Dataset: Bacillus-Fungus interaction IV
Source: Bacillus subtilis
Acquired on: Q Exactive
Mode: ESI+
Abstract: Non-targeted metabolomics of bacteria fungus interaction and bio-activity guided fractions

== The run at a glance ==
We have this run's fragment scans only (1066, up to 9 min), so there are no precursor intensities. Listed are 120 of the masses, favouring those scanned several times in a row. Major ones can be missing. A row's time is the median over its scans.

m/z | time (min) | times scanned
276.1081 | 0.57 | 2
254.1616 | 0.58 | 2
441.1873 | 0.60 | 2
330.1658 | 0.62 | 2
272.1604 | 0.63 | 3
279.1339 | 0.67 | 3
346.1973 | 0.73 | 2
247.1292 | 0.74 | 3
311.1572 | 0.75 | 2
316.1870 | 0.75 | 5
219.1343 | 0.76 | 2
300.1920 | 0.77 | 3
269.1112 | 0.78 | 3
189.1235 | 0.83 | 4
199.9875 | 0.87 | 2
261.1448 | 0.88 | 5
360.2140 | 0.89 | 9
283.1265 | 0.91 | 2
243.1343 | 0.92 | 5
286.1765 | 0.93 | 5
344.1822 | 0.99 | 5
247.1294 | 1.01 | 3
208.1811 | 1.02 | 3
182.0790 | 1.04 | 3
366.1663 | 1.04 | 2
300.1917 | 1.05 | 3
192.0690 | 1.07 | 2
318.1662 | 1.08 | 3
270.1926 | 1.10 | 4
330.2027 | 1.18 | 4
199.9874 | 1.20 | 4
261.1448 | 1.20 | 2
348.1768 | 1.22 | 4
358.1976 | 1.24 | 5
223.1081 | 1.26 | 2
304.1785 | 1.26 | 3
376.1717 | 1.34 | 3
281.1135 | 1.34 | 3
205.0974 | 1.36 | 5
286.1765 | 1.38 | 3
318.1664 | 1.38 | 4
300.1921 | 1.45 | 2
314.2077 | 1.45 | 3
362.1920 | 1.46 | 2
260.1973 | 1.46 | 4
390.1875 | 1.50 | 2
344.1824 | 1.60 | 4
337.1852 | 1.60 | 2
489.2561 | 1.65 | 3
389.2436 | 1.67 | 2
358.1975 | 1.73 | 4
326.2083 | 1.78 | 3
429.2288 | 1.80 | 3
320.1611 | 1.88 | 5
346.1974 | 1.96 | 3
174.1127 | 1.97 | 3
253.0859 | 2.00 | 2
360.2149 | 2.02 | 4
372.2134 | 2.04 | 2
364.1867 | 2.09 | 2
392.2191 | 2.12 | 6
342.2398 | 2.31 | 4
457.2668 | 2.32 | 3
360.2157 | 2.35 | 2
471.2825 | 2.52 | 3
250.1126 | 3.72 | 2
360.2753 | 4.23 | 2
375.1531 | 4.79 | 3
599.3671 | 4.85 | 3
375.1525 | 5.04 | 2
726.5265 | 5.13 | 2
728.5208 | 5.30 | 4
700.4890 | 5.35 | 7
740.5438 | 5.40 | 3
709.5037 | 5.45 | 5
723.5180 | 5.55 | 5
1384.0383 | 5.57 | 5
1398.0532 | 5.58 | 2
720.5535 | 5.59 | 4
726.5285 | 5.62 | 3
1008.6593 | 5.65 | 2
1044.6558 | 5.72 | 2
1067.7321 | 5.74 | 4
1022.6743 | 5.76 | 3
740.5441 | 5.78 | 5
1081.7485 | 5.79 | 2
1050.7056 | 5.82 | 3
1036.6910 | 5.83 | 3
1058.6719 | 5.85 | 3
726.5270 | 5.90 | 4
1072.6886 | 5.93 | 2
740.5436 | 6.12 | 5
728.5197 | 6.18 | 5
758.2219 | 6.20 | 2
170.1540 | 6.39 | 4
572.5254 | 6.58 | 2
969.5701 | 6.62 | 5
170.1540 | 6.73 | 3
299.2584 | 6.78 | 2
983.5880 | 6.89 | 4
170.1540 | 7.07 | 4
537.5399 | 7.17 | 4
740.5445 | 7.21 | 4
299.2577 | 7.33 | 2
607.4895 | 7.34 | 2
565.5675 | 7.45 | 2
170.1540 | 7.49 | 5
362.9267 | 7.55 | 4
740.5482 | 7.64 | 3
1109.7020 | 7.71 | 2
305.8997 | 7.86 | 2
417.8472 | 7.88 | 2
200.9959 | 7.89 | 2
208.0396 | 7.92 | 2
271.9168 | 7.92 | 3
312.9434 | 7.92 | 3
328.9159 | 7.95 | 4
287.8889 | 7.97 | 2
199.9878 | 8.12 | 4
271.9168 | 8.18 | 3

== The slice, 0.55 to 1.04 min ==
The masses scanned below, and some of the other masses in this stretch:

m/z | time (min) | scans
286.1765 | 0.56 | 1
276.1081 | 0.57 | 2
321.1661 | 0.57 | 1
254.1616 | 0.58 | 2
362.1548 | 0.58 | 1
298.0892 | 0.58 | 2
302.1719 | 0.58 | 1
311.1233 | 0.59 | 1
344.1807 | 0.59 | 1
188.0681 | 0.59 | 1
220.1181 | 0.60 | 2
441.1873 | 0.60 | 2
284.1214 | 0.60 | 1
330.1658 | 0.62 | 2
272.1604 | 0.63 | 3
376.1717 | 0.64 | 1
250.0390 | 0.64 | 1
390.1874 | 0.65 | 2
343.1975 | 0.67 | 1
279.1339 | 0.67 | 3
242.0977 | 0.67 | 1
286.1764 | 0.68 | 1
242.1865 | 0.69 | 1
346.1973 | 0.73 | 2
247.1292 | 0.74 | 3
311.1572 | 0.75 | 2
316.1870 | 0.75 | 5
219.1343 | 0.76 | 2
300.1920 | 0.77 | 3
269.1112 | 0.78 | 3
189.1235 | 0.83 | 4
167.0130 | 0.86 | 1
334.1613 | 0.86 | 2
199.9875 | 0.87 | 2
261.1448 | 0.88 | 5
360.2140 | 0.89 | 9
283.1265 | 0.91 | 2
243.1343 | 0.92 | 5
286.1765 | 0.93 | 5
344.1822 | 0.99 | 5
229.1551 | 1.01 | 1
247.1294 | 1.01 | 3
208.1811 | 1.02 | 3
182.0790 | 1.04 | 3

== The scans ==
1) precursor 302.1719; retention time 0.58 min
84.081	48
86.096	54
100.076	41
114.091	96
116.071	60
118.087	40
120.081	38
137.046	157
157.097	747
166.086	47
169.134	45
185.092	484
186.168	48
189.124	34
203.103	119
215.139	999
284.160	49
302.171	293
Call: [M+H]+ of C13H23N3O5; a weak lead is Ser-Pro-Val, CC(C)C(NC(=O)C1CCCN1C(=O)C(N)CO)C(=O)O or something close to it. Confidence 0.67.
Fragment ions: m/z 84.081 C5H10N+; m/z 86.096 C5H12N+; m/z 100.076 C5H10NO+; m/z 114.091 C6H12NO+; m/z 116.071 C5H10NO2+; m/z 118.087 C5H12NO2+; m/z 157.097 C7H13N2O2+; m/z 166.086 C9H12NO2+; m/z 169.134 C9H17N2O+; m/z 185.092 C8H13N2O3+; m/z 203.103 C8H15N2O4+ loss of C5H9NO; m/z 215.139 C10H19N2O3+ loss of C3H5NO2; m/z 284.160 C13H22N3O4+ loss of H2O; m/z 302.171 C13H24N3O5+ precursor

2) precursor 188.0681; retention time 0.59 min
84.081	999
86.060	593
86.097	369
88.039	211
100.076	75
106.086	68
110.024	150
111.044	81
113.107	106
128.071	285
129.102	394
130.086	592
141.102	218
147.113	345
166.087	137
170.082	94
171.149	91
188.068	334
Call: Fragments with one fitting formula: 110.024 C5H4NO2+, 106.086 C4H12NO2+, 88.039 C3H6NO2+, 86.060 C4H8NO+, 84.081 C5H10N+. Often a marker: 84.081 (lysine or pipecolate immonium); isomers are possible.

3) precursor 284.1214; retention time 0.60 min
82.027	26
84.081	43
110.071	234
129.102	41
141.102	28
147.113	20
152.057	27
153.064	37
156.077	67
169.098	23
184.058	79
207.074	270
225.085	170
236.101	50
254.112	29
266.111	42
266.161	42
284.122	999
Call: Losses from the precursor: H2O to 266.111, CH2O to 254.112. Fragments with one fitting formula: 147.113 C6H15N2O2+, 141.102 C7H13N2O+, 129.102 C6H13N2O+, 110.071 C5H8N3+, 84.081 C5H10N+. Often a marker: 110.071 (histidine immonium), 84.081 (lysine or pipecolate immonium); isomers are possible.

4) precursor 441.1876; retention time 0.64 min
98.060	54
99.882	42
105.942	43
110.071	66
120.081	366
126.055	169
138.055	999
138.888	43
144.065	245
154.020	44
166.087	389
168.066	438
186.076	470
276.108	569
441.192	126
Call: C20H29N2O9+; most likely C20H28N2O9 as [M+H]+. No structure assigned. Confidence 1.00.
Fragment ions: m/z 98.060 C5H8NO+; m/z 120.081 C8H10N+; m/z 126.055 C6H8NO2+; m/z 138.055 C7H8NO2+; m/z 144.065 C6H10NO3+; m/z 166.087 C9H12NO2+; m/z 168.066 C8H10NO3+; m/z 186.076 C8H12NO4+; m/z 276.108 C11H18NO7+; m/z 441.192 C20H29N2O9+ precursor

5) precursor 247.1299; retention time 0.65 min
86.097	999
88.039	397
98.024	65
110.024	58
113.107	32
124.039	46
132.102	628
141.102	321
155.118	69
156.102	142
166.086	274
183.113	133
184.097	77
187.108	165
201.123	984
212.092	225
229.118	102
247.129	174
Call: Putatively aspartylleucine (C10H18N2O5, [M+H]+): CC(C)CC(NC(=O)C(N)CC(=O)O)C(=O)O Isomers are not excluded. Class: Carboxylic acids and derivatives.
Fragment ions: m/z 86.097 C5H12N+; m/z 88.039 C3H6NO2+; m/z 98.024 C4H4NO2+; m/z 110.024 C5H4NO2+; m/z 113.107 C6H13N2+; m/z 124.039 C6H6NO2+; m/z 132.102 C6H14NO2+; m/z 141.102 C7H13N2O+; m/z 155.118 C8H15N2O+ loss of C2H4O4; m/z 156.102 C8H14NO2+ loss of C2H5NO3; m/z 166.086 C9H12NO2+; m/z 183.113 C9H15N2O2+ loss of CH2O2 + H2O; m/z 184.097 C9H14NO3+ loss of CH5NO2; m/z 187.108 C8H15N2O3+ loss of C2H4O2; m/z 201.123 C9H17N2O3+ loss of CH2O2; m/z 212.092 C10H14NO4+ loss of H2O + NH3; m/z 229.118 C10H17N2O4+ loss of H2O; m/z 247.129 C10H19N2O5+ precursor

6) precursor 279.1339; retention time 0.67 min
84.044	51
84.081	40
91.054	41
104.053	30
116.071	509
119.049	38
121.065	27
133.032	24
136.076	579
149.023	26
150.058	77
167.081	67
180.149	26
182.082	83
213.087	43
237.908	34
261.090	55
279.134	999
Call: Level 3: C14H18N2O4 | [M+H]+ | tyrosyl-proline or isomer | NC(Cc1ccc(O)cc1)C(=O)N1CCCC1C(=O)O. Class: Organic acids and derivatives > Carboxylic acids and derivatives.
Fragment ions: m/z 91.054 C7H7+; m/z 116.071 C5H10NO2+; m/z 119.049 C8H7O+; m/z 121.065 C8H9O+; m/z 136.076 C8H10NO+; m/z 279.134 C14H19N2O4+ precursor

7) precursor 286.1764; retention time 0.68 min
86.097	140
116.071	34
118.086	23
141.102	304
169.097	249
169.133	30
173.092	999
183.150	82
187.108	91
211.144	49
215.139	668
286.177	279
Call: C13H24N3O4+; most likely C13H23N3O4 as [M+H]+. No structure assigned. Confidence 0.95. Class: Carboxylic acids and derivatives.
Fragment ions: m/z 86.097 C5H12N+; m/z 141.102 C7H13N2O+; m/z 169.097 C8H13N2O2+; m/z 173.092 C7H13N2O3+; m/z 183.150 C10H19N2O+; m/z 187.108 C8H15N2O3+ loss of C5H9NO; m/z 211.144 C11H19N2O2+ loss of C2H5NO2; m/z 215.139 C10H19N2O3+ loss of C3H5NO; m/z 286.177 C13H24N3O4+ precursor

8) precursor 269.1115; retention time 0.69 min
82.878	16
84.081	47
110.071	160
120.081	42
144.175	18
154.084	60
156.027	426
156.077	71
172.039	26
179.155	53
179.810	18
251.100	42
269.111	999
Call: Comes out with scan 5, and the two masses fit one molecule, C10H18N2O5, as [M+H]+ there and [M+Na]+ here. The ion is then C10H18N2NaO5+.
Fragment ions: m/z 84.081 C5H10N+; m/z 120.081 C8H10N+; m/z 154.084 C6H13NNaO2+; m/z 156.027 C4H7NNaO4+; m/z 251.100 C10H16N2NaO4+ loss of H2O; m/z 269.111 C10H18N2NaO5+ precursor
Structure candidates for C10H18N2O5 [M+Na]+, most likely first: aspartylleucine, CC(C)CC(NC(=O)C(N)CC(=O)O)C(=O)O, p=6%; Asp-Ile, CCC(C)C(NC(=O)C(N)CC(=O)O)C(=O)O, p=6%; other, p=88%

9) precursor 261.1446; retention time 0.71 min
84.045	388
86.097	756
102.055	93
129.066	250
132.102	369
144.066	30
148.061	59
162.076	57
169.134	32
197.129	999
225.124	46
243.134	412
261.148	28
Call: C11H21N2O5+; most likely C11H20N2O5 as [M+H]+. No structure assigned. Confidence 0.98. Class: Carboxylic acids and derivatives.
Fragment ions: m/z 84.045 C4H6NO+; m/z 86.097 C5H12N+; m/z 102.055 C4H8NO2+; m/z 129.066 C5H9N2O2+; m/z 132.102 C6H14NO2+; m/z 148.061 C5H10NO4+; m/z 162.076 C6H12NO4+ loss of C5H9NO; m/z 197.129 C10H17N2O2+ loss of CH2O2 + H2O; m/z 225.124 C11H17N2O3+ loss of 2 H2O; m/z 243.134 C11H19N2O4+ loss of H2O
Structure candidates for C11H20N2O5 [M+H]+, most likely first: Glu-Leu, CC(C)CC(NC(=O)C(N)CCC(=O)O)C(=O)O, p=19%; glutamylisoleucine, CCC(C)C(NC(=O)C(N)CCC(=O)O)C(=O)O, p=10%; other, p=71%

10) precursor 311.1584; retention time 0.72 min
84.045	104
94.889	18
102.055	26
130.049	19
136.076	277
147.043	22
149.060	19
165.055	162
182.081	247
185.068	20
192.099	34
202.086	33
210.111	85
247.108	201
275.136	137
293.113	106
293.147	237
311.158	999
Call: C13H24N2NaO5+; most likely C13H24N2O5 as [M+Na]+. No structure assigned. This ion alone may not settle the call. Confidence 0.89.
Fragment ions: m/z 84.045 C4H6NO+; m/z 102.055 C4H8NO2+; m/z 130.049 C5H8NO3+; m/z 136.076 C8H10NO+; m/z 147.043 C9H7O2+; m/z 149.060 C9H9O2+; m/z 165.055 C9H9O3+; m/z 182.081 C9H12NO3+; m/z 192.099 C9H15NNaO2+; m/z 202.086 C12H12NO2+; m/z 210.111 C9H17NNaO3+; m/z 293.147 C13H22N2NaO4+ loss of H2O; m/z 311.158 C13H24N2NaO5+ precursor

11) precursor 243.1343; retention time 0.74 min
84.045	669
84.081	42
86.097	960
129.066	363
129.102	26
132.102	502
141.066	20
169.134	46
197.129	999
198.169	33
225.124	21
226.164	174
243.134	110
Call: Elutes with scan 9, and the two masses fit one molecule, C11H20N2O5, as [M+H]+ there and [M+H-H2O]+ here. The ion is then C11H19N2O4+.
Fragment ions: m/z 84.045 C4H6NO+; m/z 84.081 C5H10N+; m/z 86.097 C5H12N+; m/z 129.066 C5H9N2O2+; m/z 132.102 C6H14NO2+; m/z 169.134 C9H17N2O+ loss of C2H2O3; m/z 197.129 C10H17N2O2+ loss of CH2O2; m/z 243.134 C11H19N2O4+ precursor

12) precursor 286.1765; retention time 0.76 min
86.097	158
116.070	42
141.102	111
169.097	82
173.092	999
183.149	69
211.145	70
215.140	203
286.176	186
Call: C13H24N3O4+; most likely C13H23N3O4 as [M+H]+. No structure assigned. Confidence 0.99. Class: Carboxylic acids and derivatives.
Fragment ions: m/z 86.097 C5H12N+; m/z 116.070 C5H10NO2+; m/z 141.102 C7H13N2O+; m/z 169.097 C8H13N2O2+; m/z 173.092 C7H13N2O3+; m/z 183.149 C10H19N2O+; m/z 211.145 C11H19N2O2+ loss of C2H5NO2; m/z 215.140 C10H19N2O3+ loss of C3H5NO; m/z 286.176 C13H24N3O4+ precursor

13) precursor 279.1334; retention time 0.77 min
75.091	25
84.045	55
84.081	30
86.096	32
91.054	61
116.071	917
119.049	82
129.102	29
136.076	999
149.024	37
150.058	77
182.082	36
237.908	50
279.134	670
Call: Neutral formula C14H18N2O4 ([M+H]+); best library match tyrosyl-proline, SMILES NC(Cc1ccc(O)cc1)C(=O)N1CCCC1C(=O)O.
Fragment ions: m/z 86.096 C5H12N+; m/z 91.054 C7H7+ benzyl/tropylium; m/z 116.071 C5H10NO2+ (*N1CCCC1C(=O)O); m/z 119.049 C8H7O+; m/z 136.076 C8H10NO+ tyrosine immonium; m/z 149.024 C8H5O3+; m/z 279.134 C14H19N2O4+ precursor

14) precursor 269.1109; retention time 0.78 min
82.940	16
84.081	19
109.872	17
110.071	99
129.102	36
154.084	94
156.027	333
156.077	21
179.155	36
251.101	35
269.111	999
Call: Appears at about the same time as scan 5, and together they fit one molecule, C10H18N2O5, as [M+H]+ there and [M+Na]+ here. So this ion is probably C10H18N2NaO5+.
Fragment ions: m/z 84.081 C5H10N+; m/z 129.102 C6H13N2O+; m/z 154.084 C6H13NNaO2+; m/z 156.027 C4H7NNaO4+; m/z 251.101 C10H16N2NaO4+ loss of H2O; m/z 269.111 C10H18N2NaO5+ precursor
Structure candidates for C10H18N2O5 [M+Na]+, most likely first: aspartylleucine, CC(C)CC(NC(=O)C(N)CC(=O)O)C(=O)O, p=7%; Asp-Ile, CCC(C)C(NC(=O)C(N)CC(=O)O)C(=O)O, p=4%; other, p=89%

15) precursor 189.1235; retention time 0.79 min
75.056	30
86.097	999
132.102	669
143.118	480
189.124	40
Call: C8H17N2O3+; most likely C8H16N2O3 as [M+H]+. No structure assigned. Confidence 0.98. Class: Carboxylic acids and derivatives.
Fragment ions: m/z 86.097 C5H12N+; m/z 132.102 C6H14NO2+ loss of C2H3NO; m/z 143.118 C7H15N2O+ loss of CH2O2; m/z 189.124 C8H17N2O3+ precursor
Structure candidates for C8H16N2O3 [M+H]+, most likely first: Gly-Ile, CCC(C)C(NC(=O)CN)C(=O)O, p=16%; Gly-Leu, CC(C)CC(NC(=O)CN)C(=O)O, p=12%; other, p=72%

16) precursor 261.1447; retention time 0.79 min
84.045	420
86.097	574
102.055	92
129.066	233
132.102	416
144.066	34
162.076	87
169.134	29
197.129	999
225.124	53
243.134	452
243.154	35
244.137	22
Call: C11H21N2O5+; most likely C11H20N2O5 as [M+H]+. No structure assigned. Confidence 0.98.
Fragment ions: m/z 84.045 C4H6NO+; m/z 86.097 C5H12N+; m/z 102.055 C4H8NO2+; m/z 129.066 C5H9N2O2+; m/z 132.102 C6H14NO2+; m/z 162.076 C6H12NO4+ loss of C5H9NO; m/z 197.129 C10H17N2O2+ loss of CH2O2 + H2O; m/z 225.124 C11H17N2O3+ loss of 2 H2O; m/z 243.134 C11H19N2O4+ loss of H2O
Structure candidates for C11H20N2O5 [M+H]+, most likely first: glutamylisoleucine, CCC(C)C(NC(=O)C(N)CCC(=O)O)C(=O)O, p=43%; Glu-Leu, CC(C)CC(NC(=O)C(N)CCC(=O)O)C(=O)O, p=3%; gamma-Glu-Ile, CCC(C)C(NC(=O)CCC(N)C(=O)O)C(=O)O, p=3%; other, p=51%

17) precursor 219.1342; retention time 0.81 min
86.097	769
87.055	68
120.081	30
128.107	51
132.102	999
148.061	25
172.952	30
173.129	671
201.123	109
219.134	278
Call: Putatively Serylleucine (C9H18N2O4, [M+H]+): CC(C)CC(NC(=O)C(N)CO)C(=O)O A positional isomer or stereoisomer could give the same spectrum. Compound class: Carboxylic acids and derivatives.
Fragment ions: m/z 86.097 C5H12N+; m/z 87.055 C3H7N2O+; m/z 132.102 C6H14NO2+ loss of C3H5NO2; m/z 173.129 C8H17N2O2+ loss of CH2O2; m/z 201.123 C9H17N2O3+ loss of H2O; m/z 219.134 C9H19N2O4+ precursor

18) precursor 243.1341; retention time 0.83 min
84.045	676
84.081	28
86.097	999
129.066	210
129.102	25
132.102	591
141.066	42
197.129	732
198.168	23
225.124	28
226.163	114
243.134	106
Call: Appears at about the same time as scan 9, and together they fit one molecule, C11H20N2O5, as [M+H]+ there and [M+H-H2O]+ here. The ion is then C11H19N2O4+.
Fragment ions: m/z 84.045 C4H6NO+; m/z 86.097 C5H12N+; m/z 129.066 C5H9N2O2+; m/z 132.102 C6H14NO2+; m/z 141.066 C6H9N2O2+; m/z 197.129 C10H17N2O2+ loss of CH2O2; m/z 243.134 C11H19N2O4+ precursor

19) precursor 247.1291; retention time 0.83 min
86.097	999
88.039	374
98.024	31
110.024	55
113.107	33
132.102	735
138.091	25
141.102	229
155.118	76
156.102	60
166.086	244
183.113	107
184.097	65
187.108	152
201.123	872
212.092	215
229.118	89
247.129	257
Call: Composition C10H19N2O5+; not identified further. Possibly formed in the source. Confidence 1.00.
Fragment ions: m/z 86.097 C5H12N+; m/z 88.039 C3H6NO2+; m/z 110.024 C5H4NO2+; m/z 132.102 C6H14NO2+; m/z 141.102 C7H13N2O+; m/z 155.118 C8H15N2O+ loss of C2H4O4; m/z 156.102 C8H14NO2+ loss of C2H5NO3; m/z 166.086 C9H12NO2+; m/z 183.113 C9H15N2O2+ loss of CH2O2 + H2O; m/z 184.097 C9H14NO3+ loss of CH5NO2; m/z 187.108 C8H15N2O3+ loss of C2H4O2; m/z 201.123 C9H17N2O3+ loss of CH2O2; m/z 212.092 C10H14NO4+ loss of H2O + NH3; m/z 229.118 C10H17N2O4+ loss of H2O; m/z 247.129 C10H19N2O5+ precursor

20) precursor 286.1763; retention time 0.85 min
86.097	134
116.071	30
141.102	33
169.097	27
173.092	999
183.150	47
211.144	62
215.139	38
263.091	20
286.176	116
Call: C13H24N3O4+; most likely C13H23N3O4 as [M+H]+. No structure assigned. Confidence 0.99. Class: Carboxylic acids and derivatives.
Fragment ions: m/z 86.097 C5H12N+; m/z 173.092 C7H13N2O3+; m/z 183.150 C10H19N2O+; m/z 211.144 C11H19N2O2+ loss of C2H5NO2; m/z 286.176 C13H24N3O4+ precursor

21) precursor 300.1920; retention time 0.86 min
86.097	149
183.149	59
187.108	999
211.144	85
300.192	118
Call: C14H26N3O4+; most likely C14H25N3O4 as [M+H]+. No structure assigned. Confidence 0.96.
Fragment ions: m/z 86.097 C5H12N+; m/z 183.149 C10H19N2O+; m/z 187.108 C8H15N2O3+; m/z 211.144 C11H19N2O2+ loss of C3H7NO2; m/z 300.192 C14H26N3O4+ precursor

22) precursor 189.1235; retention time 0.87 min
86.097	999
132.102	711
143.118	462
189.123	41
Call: C8H17N2O3+; most likely C8H16N2O3 as [M+H]+. No structure assigned. Confidence 0.98. Class: Carboxylic acids and derivatives.
Fragment ions: m/z 86.097 C5H12N+; m/z 132.102 C6H14NO2+ loss of C2H3NO; m/z 143.118 C7H15N2O+ loss of CH2O2; m/z 189.123 C8H17N2O3+ precursor
Structure candidates for C8H16N2O3 [M+H]+, most likely first: Gly-Ile, CCC(C)C(NC(=O)CN)C(=O)O, p=16%; Gly-Leu, CC(C)CC(NC(=O)CN)C(=O)O, p=12%; other, p=72%

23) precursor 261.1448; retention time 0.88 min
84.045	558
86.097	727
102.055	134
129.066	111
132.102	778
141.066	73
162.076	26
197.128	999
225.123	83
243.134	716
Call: C11H21N2O5+; most likely C11H20N2O5 as [M+H]+. No structure assigned. Confidence 0.98. Class: Carboxylic acids and derivatives.
Fragment ions: m/z 84.045 C4H6NO+; m/z 86.097 C5H12N+; m/z 102.055 C4H8NO2+; m/z 129.066 C5H9N2O2+; m/z 132.102 C6H14NO2+; m/z 141.066 C6H9N2O2+; m/z 197.128 C10H17N2O2+ loss of CH2O2 + H2O; m/z 225.123 C11H17N2O3+ loss of 2 H2O; m/z 243.134 C11H19N2O4+ loss of H2O
Structure candidates for C11H20N2O5 [M+H]+, most likely first: Glu-Leu, CC(C)CC(NC(=O)C(N)CCC(=O)O)C(=O)O, p=50%; glutamylisoleucine, CCC(C)C(NC(=O)C(N)CCC(=O)O)C(=O)O, p=4%; other, p=46%

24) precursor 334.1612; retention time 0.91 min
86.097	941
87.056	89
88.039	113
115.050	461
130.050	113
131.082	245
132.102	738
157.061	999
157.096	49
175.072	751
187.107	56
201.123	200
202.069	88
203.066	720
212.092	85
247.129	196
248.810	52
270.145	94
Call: C13H24N3O7+; most likely C13H23N3O7 as [M+H]+. No structure assigned. Confidence 0.99.
Fragment ions: m/z 86.097 C5H12N+; m/z 87.056 C3H7N2O+; m/z 88.039 C3H6NO2+; m/z 115.050 C4H7N2O2+; m/z 130.050 C5H8NO3+; m/z 131.082 C5H11N2O2+; m/z 132.102 C6H14NO2+; m/z 157.061 C6H9N2O3+; m/z 175.072 C6H11N2O4+; m/z 187.107 C8H15N2O3+; m/z 201.123 C9H17N2O3+; m/z 203.066 C7H11N2O5+; m/z 212.092 C10H14NO4+; m/z 247.129 C10H19N2O5+ loss of C3H5NO2; m/z 270.145 C12H20N3O4+ loss of CH2O2 + H2O
Structure candidates for C13H23N3O7 [M+H]+, most likely first: Ser-Asp-Leu, CC(C)CC(NC(=O)C(CC(=O)O)NC(=O)C(N)CO)C(=O)O, p=8%; Ser-Asp-Ile, CCC(C)C(NC(=O)C(CC(=O)O)NC(=O)C(N)CO)C(=O)O, p=5%; other, p=87%

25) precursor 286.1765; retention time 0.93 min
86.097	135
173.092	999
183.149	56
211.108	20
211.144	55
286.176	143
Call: C13H24N3O4+; most likely C13H23N3O4 as [M+H]+. No structure assigned. Confidence 0.99. Class: Carboxylic acids and derivatives.
Fragment ions: m/z 86.097 C5H12N+; m/z 173.092 C7H13N2O3+; m/z 183.149 C10H19N2O+; m/z 211.144 C11H19N2O2+ loss of C2H5NO2; m/z 286.176 C13H24N3O4+ precursor

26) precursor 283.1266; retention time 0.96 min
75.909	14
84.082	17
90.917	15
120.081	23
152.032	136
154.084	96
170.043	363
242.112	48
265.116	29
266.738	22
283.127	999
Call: This mass peaks at the same time as that of scan 9, and together they fit one molecule, C11H20N2O5, as [M+H]+ there and [M+Na]+ here. That would make the ion C11H20N2NaO5+.
Fragment ions: m/z 84.082 C5H10N+; m/z 120.081 C8H10N+; m/z 152.032 C5H7NNaO3+; m/z 154.084 C6H13NNaO2+; m/z 170.043 C5H9NNaO4+; m/z 265.116 C11H18N2NaO4+ loss of H2O; m/z 283.127 C11H20N2NaO5+ precursor
Structure candidates for C11H20N2O5 [M+Na]+, most likely first: gamma-Glutamylleucine, CC(C)CC(NC(=O)CCC(N)C(=O)O)C(=O)O, p=13%; gamma-Glu-Ile, CCC(C)C(NC(=O)CCC(N)C(=O)O)C(=O)O, p=5%; Leu-Glu, CC(C)CC(N)C(=O)NC(CCC(=O)O)C(=O)O, p=4%; Glu-Leu, CC(C)CC(NC(=O)C(N)CCC(=O)O)C(=O)O, p=3%; other, p=75%

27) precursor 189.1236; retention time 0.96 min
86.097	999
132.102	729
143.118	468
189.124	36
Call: Composition C8H17N2O3+; not identified further. Confidence 1.00. Class: Carboxylic acids and derivatives.
Fragment ions: m/z 86.097 C5H12N+; m/z 132.102 C6H14NO2+ loss of C2H3NO; m/z 143.118 C7H15N2O+ loss of CH2O2; m/z 189.124 C8H17N2O3+ precursor

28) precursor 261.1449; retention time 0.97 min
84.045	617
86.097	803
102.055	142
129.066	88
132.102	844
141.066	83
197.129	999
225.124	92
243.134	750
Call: C11H21N2O5+; most likely C11H20N2O5 as [M+H]+. No structure assigned. Confidence 0.98. Class: Carboxylic acids and derivatives.
Fragment ions: m/z 84.045 C4H6NO+; m/z 86.097 C5H12N+; m/z 102.055 C4H8NO2+; m/z 129.066 C5H9N2O2+; m/z 132.102 C6H14NO2+; m/z 141.066 C6H9N2O2+; m/z 197.129 C10H17N2O2+ loss of CH2O2 + H2O; m/z 225.124 C11H17N2O3+ loss of 2 H2O; m/z 243.134 C11H19N2O4+ loss of H2O
Structure candidates for C11H20N2O5 [M+H]+, most likely first: Glu-Leu, CC(C)CC(NC(=O)C(N)CCC(=O)O)C(=O)O, p=50%; glutamylisoleucine, CCC(C)C(NC(=O)C(N)CCC(=O)O)C(=O)O, p=4%; other, p=46%

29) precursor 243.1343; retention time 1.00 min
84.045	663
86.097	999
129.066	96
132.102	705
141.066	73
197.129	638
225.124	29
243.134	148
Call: This mass peaks at the same time as that of scan 9, and together they fit one molecule, C11H20N2O5, as [M+H]+ there and [M+H-H2O]+ here. That would make the ion C11H19N2O4+.
Fragment ions: m/z 84.045 C4H6NO+; m/z 86.097 C5H12N+; m/z 129.066 C5H9N2O2+; m/z 132.102 C6H14NO2+; m/z 141.066 C6H9N2O2+; m/z 197.129 C10H17N2O2+ loss of CH2O2; m/z 243.134 C11H19N2O4+ precursor

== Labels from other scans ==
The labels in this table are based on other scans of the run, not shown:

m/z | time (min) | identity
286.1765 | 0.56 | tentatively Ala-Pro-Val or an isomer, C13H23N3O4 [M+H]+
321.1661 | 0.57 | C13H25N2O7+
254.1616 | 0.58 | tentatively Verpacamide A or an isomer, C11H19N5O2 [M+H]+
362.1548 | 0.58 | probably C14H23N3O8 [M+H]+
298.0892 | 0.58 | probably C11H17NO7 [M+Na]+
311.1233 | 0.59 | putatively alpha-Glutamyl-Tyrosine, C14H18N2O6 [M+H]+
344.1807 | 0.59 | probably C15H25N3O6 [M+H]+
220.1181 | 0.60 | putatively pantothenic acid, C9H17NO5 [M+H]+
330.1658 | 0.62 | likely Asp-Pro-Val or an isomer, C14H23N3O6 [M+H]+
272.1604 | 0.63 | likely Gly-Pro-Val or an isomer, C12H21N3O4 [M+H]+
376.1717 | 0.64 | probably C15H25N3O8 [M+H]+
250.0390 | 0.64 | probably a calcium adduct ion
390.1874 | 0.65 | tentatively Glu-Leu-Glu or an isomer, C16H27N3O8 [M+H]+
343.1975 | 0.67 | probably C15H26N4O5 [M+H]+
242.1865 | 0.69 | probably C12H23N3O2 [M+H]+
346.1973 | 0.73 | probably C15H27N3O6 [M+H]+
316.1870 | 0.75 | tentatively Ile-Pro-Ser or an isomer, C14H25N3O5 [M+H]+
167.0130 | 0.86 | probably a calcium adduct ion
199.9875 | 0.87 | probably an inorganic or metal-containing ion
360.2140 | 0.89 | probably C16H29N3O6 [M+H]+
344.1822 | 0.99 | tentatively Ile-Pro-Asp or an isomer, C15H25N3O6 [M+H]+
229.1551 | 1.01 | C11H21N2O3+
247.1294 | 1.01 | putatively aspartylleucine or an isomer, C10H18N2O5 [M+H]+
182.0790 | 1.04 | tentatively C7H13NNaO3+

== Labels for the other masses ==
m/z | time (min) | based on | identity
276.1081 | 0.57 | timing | probably [M+H]+ of the molecule that gives 298.0892 (C11H17NO7)
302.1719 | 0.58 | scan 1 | tentatively Ser-Pro-Val or an isomer, C13H23N3O5 [M+H]+
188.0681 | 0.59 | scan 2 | unknown
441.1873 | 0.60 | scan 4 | probably C20H28N2O9 [M+H]+
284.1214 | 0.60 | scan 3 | unknown
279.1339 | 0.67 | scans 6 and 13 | putatively tyrosyl-proline, C14H18N2O4 [M+H]+
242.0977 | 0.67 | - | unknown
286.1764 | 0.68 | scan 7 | probably C13H23N3O4 [M+H]+
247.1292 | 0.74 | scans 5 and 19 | putatively aspartylleucine or an isomer, C10H18N2O5 [M+H]+
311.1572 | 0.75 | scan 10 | probably C13H24N2O5 [M+Na]+
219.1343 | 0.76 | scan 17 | putatively Serylleucine or an isomer, C9H18N2O4 [M+H]+
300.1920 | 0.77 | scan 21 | probably C14H25N3O4 [M+H]+
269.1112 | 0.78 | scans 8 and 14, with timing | probably [M+Na]+ of the molecule that gives 247.1292 (putatively aspartylleucine or an isomer)
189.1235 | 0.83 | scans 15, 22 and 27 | probably C8H16N2O3 [M+H]+
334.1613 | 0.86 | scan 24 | probably C13H23N3O7 [M+H]+
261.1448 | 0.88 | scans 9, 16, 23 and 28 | probably C11H20N2O5 [M+H]+
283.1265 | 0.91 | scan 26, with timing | probably [M+Na]+ of the molecule that gives 261.1448 (C11H20N2O5)
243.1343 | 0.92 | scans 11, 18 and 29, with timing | probably [M+H-H2O]+ of the molecule that gives 261.1448 (C11H20N2O5)
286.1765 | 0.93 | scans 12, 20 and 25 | probably C13H23N3O4 [M+H]+
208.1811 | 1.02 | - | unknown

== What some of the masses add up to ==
- At 0.58 min, 2 masses probably come from one molecule, C11H17NO7: 298.0892 [M+Na]+ and 276.1081 [M+H]+.
- At 0.74 min, 2 masses probably come from one molecule, putatively aspartylleucine or an isomer (C10H18N2O5): 247.1292 [M+H]+ and 269.1112 [M+Na]+.
- At 0.88 min, 3 masses probably come from one molecule, C11H20N2O5: 261.1448 [M+H]+, 283.1265 [M+Na]+ and 243.1343 [M+H-H2O]+.